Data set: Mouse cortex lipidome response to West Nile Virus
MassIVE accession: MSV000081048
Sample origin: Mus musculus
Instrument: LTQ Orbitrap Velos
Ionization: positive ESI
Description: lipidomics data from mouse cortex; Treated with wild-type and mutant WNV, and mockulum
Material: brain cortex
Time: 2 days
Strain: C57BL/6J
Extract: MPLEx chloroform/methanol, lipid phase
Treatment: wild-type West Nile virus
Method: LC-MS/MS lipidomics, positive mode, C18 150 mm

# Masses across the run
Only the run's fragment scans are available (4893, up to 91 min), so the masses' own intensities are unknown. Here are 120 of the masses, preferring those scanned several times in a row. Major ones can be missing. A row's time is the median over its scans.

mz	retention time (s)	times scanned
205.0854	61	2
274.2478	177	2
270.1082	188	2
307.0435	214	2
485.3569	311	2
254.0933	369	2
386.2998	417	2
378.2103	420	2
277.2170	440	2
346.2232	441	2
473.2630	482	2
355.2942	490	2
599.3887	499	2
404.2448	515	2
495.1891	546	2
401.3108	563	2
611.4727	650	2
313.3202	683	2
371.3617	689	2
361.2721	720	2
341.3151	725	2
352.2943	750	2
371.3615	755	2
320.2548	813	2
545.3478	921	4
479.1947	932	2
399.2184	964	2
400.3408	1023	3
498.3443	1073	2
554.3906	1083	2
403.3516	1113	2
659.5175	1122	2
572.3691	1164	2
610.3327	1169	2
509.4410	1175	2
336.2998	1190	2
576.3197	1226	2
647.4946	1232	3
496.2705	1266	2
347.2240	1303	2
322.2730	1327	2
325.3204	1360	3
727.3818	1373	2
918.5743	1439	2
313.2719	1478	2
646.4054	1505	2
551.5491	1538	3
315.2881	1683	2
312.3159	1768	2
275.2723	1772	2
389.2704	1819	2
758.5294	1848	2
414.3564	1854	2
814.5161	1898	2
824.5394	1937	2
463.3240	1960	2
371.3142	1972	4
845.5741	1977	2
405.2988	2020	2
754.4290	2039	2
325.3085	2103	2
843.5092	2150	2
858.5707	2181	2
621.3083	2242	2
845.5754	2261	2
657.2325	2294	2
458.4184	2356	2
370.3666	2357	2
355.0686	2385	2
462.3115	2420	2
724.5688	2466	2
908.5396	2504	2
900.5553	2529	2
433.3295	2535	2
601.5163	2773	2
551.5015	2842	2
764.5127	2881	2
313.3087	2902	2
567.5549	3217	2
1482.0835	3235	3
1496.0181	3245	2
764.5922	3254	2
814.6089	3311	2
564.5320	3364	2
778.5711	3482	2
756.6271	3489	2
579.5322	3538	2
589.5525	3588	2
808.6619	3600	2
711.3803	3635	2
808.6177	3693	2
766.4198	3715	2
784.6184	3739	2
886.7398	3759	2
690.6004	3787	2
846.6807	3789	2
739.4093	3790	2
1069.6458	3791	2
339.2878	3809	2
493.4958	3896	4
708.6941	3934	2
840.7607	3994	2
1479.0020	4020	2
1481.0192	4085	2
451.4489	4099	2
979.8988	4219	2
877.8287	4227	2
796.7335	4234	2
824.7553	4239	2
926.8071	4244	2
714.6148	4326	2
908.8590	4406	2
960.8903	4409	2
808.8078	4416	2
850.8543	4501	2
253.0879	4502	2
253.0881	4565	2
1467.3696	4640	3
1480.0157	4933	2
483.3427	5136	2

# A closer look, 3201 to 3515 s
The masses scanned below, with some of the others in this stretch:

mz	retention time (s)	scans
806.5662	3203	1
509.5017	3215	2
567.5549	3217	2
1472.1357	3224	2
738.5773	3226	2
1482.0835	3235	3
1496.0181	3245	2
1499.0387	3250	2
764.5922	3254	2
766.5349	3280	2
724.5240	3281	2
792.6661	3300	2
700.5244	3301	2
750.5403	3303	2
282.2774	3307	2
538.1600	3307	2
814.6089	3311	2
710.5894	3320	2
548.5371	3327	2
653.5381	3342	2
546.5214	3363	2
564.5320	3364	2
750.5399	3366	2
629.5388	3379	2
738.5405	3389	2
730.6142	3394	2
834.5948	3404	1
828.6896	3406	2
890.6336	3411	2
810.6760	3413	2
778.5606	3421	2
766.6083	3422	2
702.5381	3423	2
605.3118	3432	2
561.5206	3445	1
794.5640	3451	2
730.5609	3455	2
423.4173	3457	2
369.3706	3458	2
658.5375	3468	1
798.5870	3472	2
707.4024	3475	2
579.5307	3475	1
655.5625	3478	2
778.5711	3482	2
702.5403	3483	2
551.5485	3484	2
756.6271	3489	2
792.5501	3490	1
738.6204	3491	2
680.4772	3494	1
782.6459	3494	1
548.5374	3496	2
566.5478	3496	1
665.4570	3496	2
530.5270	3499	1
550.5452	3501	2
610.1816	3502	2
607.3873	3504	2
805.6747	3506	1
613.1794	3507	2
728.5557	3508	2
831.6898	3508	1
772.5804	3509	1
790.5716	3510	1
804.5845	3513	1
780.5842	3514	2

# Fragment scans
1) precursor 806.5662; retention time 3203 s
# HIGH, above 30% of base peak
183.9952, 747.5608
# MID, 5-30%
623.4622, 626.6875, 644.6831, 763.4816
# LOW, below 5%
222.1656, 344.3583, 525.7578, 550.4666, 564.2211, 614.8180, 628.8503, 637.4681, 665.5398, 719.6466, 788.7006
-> Ion formula probably C46H81NO8P+.

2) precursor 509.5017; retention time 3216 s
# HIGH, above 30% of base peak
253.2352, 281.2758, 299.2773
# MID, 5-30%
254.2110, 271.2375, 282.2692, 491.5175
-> Composition C32H65N2O2+; not identified further. This scan alone may not settle the call. Much of the strong signal is not assigned to this ion.

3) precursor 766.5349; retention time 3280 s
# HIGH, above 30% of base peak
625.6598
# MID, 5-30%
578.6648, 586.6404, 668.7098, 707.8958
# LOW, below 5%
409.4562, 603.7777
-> Ion formula probably C43H77NO8P+.

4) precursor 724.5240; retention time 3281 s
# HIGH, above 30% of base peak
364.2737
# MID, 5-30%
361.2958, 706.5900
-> Ion formula probably C41H75NO7P+. Confidence 0.72.

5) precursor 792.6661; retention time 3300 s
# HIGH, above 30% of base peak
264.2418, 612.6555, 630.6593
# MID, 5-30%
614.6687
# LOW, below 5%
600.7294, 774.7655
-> Ion C48H90NO7+, likely [M+H-H2O]+ of C48H91NO8; structure open. This scan alone may not settle the call. Confidence 0.79.

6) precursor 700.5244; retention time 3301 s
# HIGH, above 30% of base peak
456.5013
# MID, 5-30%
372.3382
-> Composition C39H75NO7P+; not identified further. This scan alone may not settle the call.

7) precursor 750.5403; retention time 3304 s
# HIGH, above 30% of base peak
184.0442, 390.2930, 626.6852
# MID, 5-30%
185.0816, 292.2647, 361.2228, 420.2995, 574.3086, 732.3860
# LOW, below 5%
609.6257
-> Ion formula probably C43H77NO7P+.

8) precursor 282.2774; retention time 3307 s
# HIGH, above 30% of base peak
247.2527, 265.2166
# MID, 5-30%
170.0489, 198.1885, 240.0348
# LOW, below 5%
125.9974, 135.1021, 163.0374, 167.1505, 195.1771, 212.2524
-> Composition C18H36NO+; not identified further. This scan alone may not settle the call. Much of the strong signal is not assigned to this ion.

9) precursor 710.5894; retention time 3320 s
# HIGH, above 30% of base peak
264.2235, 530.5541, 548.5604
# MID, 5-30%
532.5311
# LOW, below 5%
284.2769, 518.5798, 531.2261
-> Ion formula probably C42H80NO7+. This scan alone may not settle the call.

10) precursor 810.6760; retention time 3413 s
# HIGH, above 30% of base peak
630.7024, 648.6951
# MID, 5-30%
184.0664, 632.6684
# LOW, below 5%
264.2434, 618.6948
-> Ion C48H92NO8+, likely [M+H]+ of C48H91NO8; structure open. Confidence 0.93. Class: Sphingolipids. This scan alone may not settle the call.

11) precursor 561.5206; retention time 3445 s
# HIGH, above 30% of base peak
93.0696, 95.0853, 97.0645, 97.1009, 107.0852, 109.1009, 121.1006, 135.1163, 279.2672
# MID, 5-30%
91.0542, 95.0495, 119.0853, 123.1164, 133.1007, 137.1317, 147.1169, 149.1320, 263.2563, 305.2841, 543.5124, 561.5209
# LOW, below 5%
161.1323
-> Assigned product ions: 279.2672 C19H35O+, 135.1163 C10H15+, 121.1006 C9H13+, 109.1009 C8H13+, 95.0853 C7H11+, 93.0696 C7H9+. Ion formula probably C37H69O3+. Confidence 0.87.

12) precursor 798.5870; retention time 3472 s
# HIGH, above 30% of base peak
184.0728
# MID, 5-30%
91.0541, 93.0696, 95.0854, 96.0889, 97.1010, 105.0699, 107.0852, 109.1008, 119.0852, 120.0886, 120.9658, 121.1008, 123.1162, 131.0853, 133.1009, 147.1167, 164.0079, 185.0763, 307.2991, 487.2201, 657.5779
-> Ion formula probably C45H83NO8P+. The selected precursor is its M+2 isotope peak. Confidence 0.73.

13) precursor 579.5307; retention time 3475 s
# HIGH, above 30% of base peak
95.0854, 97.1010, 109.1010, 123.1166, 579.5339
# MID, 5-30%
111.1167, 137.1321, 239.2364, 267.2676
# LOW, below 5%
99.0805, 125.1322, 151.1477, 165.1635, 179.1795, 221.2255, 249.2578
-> Assigned product ions: 109.1010 C8H13+, 95.0854 C7H11+. Ion formula probably C37H71O4+.

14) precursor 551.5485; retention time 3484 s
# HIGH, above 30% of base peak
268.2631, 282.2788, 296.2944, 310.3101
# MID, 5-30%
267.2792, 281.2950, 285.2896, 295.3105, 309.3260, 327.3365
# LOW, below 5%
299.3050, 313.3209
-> Fragment formulas: 310.3101 C20H40NO+, 296.2944 C19H38NO+, 282.2788 C18H36NO+, 268.2631 C17H34NO+. Tentatively N-[2-(hexadecanoylamino)ethyl]heptadecanamide, CCCCCCCCCCCCCCCCC(=O)NCCNC(=O)CCCCCCCCCCCCCCC or a related isomer (C35H70N2O2, [M+H]+). Confidence 0.55.

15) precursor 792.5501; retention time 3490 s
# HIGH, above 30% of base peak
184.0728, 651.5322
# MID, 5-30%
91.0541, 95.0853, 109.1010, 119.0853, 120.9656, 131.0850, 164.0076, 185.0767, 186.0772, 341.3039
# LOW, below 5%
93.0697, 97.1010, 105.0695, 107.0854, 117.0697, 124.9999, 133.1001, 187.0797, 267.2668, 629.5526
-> Mass differences fit C2H8NO4P to 651.5322. Ion formula probably C43H80NNaO8P+. Another ion of the same compound would help confirm this. Confidence 0.63.

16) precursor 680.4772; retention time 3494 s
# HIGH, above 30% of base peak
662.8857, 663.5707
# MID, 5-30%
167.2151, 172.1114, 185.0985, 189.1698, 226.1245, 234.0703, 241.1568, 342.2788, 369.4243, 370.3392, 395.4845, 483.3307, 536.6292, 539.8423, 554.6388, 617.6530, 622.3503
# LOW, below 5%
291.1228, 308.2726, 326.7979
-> Ion formula probably C42H67NO4P+. Another ion of the same compound would help confirm this. Much of the strong signal is not assigned to this ion.

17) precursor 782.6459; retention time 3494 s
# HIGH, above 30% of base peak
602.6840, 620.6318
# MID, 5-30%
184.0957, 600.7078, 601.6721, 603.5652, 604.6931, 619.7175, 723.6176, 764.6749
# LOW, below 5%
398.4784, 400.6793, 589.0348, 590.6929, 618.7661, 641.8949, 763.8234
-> Ion formula probably C46H88NO8+. This scan alone may not settle the call. Much of the strong signal is not assigned to this ion.

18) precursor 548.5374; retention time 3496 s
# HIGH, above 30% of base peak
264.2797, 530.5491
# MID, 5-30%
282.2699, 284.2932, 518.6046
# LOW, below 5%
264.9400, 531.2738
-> Composition C36H70NO2+; not identified further. This scan alone may not settle the call. Much of the strong signal is not assigned to this ion.

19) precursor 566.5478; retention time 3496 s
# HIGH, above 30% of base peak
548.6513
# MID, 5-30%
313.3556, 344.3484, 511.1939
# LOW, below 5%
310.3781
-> Ion formula probably C36H72NO3+. Another ion of the same compound would help confirm this.

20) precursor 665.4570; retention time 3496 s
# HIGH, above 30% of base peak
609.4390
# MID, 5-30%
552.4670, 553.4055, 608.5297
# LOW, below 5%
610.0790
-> [M+H]+ of C42H63O4P; best candidate, uncertain: Tris(2,4-di-tert-butylphenyl)phosphate, CC(C)(C)c1ccc(OP(=O)(Oc2ccc(C(C)(C)C)cc2C(C)(C)C)Oc2ccc(C(C)(C)C)cc2C(C)(C)C)c(C(C)(C)C)c1. The selected precursor is its M+2 isotope peak. Confidence 0.61.

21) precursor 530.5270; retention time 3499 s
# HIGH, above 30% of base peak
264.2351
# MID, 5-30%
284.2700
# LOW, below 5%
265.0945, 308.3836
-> Ion formula probably C36H68NO+. This scan alone may not settle the call.

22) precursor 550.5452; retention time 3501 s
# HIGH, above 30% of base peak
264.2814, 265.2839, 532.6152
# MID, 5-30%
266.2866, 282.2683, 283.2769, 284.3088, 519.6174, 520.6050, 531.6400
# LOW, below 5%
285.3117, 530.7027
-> Ion formula probably C36H70NO2+. The selected precursor is its M+2 isotope peak.

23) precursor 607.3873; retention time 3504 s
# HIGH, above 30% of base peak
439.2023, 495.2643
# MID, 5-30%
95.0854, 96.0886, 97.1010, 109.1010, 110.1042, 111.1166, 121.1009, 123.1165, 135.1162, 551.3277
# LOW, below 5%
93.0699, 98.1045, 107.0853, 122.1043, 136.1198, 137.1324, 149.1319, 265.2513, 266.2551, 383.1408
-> Mass differences fit C4H8 to 551.3277. Assigned product ions: 495.2643 C30H40O4P+, 439.2023 C26H32O4P+, 95.0854 C7H11+. Ion C38H56O4P+, likely [M+H]+ of C38H55O4P; structure open. Confidence 0.80.
Structure candidates for C38H55O4P [M+H]+, most likely first:
  CC(C)(C)c1ccc(OP(=O)(Oc2ccc(C(C)(C)C)cc2C(C)(C)C)Oc2ccc(C(C)(C)C)cc2C(C)(C)C)cc1 (in silico) 15%
  (2-tert-butylphenyl) bis(2,4-ditert-butylphenyl) phosphate, CC(C)(C)c1ccc(OP(=O)(Oc2ccccc2C(C)(C)C)Oc2ccc(C(C)(C)C)cc2C(C)(C)C)c(C(C)(C)C)c1 6%
  none of these 79%

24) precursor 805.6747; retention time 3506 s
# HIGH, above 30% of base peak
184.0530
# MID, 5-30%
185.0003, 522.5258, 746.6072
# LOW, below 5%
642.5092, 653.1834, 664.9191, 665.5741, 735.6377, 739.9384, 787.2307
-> Ion formula probably C45H94N2O7P+. This scan alone may not settle the call.

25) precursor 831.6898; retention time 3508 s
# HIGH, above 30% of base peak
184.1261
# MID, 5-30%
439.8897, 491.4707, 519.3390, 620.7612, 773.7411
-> Ion formula probably C47H96N2O7P+. This scan alone may not settle the call.

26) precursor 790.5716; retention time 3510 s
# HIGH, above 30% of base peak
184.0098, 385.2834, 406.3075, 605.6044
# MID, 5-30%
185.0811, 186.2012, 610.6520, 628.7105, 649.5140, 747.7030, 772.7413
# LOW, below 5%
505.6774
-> Assigned ions: 406.3075 C21H45NO4P+, 185.0811 C9H13O4+. Ion formula probably C46H81NO7P+.

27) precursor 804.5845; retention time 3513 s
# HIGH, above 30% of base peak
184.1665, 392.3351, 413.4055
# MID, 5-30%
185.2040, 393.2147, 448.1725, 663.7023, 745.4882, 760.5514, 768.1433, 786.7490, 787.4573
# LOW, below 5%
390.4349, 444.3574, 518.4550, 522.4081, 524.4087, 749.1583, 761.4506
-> Ion formula probably C47H83NO7P+. This scan alone may not settle the call.

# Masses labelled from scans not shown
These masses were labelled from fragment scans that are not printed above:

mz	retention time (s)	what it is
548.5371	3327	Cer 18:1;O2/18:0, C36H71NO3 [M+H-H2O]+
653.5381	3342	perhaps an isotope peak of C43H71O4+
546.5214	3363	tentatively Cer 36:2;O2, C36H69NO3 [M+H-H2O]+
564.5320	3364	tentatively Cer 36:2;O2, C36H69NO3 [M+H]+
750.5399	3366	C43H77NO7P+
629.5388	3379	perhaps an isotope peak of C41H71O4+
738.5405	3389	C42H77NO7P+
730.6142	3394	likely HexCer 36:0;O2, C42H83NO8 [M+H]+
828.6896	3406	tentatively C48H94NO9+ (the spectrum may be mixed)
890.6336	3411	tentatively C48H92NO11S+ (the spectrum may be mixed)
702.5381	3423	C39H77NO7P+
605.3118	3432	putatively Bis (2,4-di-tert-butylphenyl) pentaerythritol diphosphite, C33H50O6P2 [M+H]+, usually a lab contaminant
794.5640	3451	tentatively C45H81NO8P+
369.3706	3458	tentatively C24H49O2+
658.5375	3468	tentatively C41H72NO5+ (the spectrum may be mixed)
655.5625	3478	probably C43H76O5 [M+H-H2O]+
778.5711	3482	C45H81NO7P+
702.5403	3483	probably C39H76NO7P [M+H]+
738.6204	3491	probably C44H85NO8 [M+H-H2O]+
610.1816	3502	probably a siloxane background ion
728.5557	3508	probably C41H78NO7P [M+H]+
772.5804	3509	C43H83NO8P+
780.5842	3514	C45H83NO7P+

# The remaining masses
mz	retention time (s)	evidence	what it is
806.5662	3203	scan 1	tentatively C46H81NO8P+
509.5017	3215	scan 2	probably C32H65N2O2+ (the spectrum may be mixed)
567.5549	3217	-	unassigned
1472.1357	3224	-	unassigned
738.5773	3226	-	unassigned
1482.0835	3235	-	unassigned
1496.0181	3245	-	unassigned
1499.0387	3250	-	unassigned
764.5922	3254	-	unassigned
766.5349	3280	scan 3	tentatively C43H77NO8P+
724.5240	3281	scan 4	tentatively C41H75NO7P+
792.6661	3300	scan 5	probably C48H91NO8 [M+H-H2O]+
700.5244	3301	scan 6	probably C39H75NO7P+
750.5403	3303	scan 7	tentatively C43H77NO7P+
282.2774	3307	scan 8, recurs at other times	probably C18H36NO+ (the spectrum may be mixed) (perhaps background, or a peak's tail)
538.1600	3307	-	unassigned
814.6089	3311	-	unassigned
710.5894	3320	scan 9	tentatively C42H80NO7+
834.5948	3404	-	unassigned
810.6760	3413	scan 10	probably C48H91NO8 [M+H]+
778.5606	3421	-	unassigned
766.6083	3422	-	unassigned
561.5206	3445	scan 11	tentatively C37H69O3+
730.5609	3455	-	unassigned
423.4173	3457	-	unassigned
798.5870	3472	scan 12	perhaps an isotope peak of C45H83NO8P+
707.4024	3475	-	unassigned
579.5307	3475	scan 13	tentatively C37H71O4+
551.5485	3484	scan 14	tentatively N-[2-(hexadecanoylamino)ethyl]heptadecanamide or an isomer, C35H70N2O2 [M+H]+, usually a lab contaminant
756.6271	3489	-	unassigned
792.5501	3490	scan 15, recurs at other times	tentatively C43H80NNaO8P+ (perhaps background, or a peak's tail)
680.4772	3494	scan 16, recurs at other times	tentatively C42H67NO4P+ (the spectrum may be mixed) (perhaps background, or a peak's tail)
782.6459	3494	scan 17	tentatively C46H88NO8+ (the spectrum may be mixed)
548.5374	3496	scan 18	probably C36H70NO2+ (the spectrum may be mixed)
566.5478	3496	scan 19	tentatively C36H72NO3+
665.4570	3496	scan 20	perhaps an isotope peak of C42H64O4P+
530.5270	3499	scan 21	tentatively C36H68NO+
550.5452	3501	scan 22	perhaps an isotope peak of C36H70NO2+
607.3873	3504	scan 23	probably C38H55O4P [M+H]+
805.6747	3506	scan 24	tentatively C45H94N2O7P+
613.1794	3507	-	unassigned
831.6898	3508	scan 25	tentatively C47H96N2O7P+
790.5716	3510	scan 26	tentatively C46H81NO7P+
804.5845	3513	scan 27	tentatively C47H83NO7P+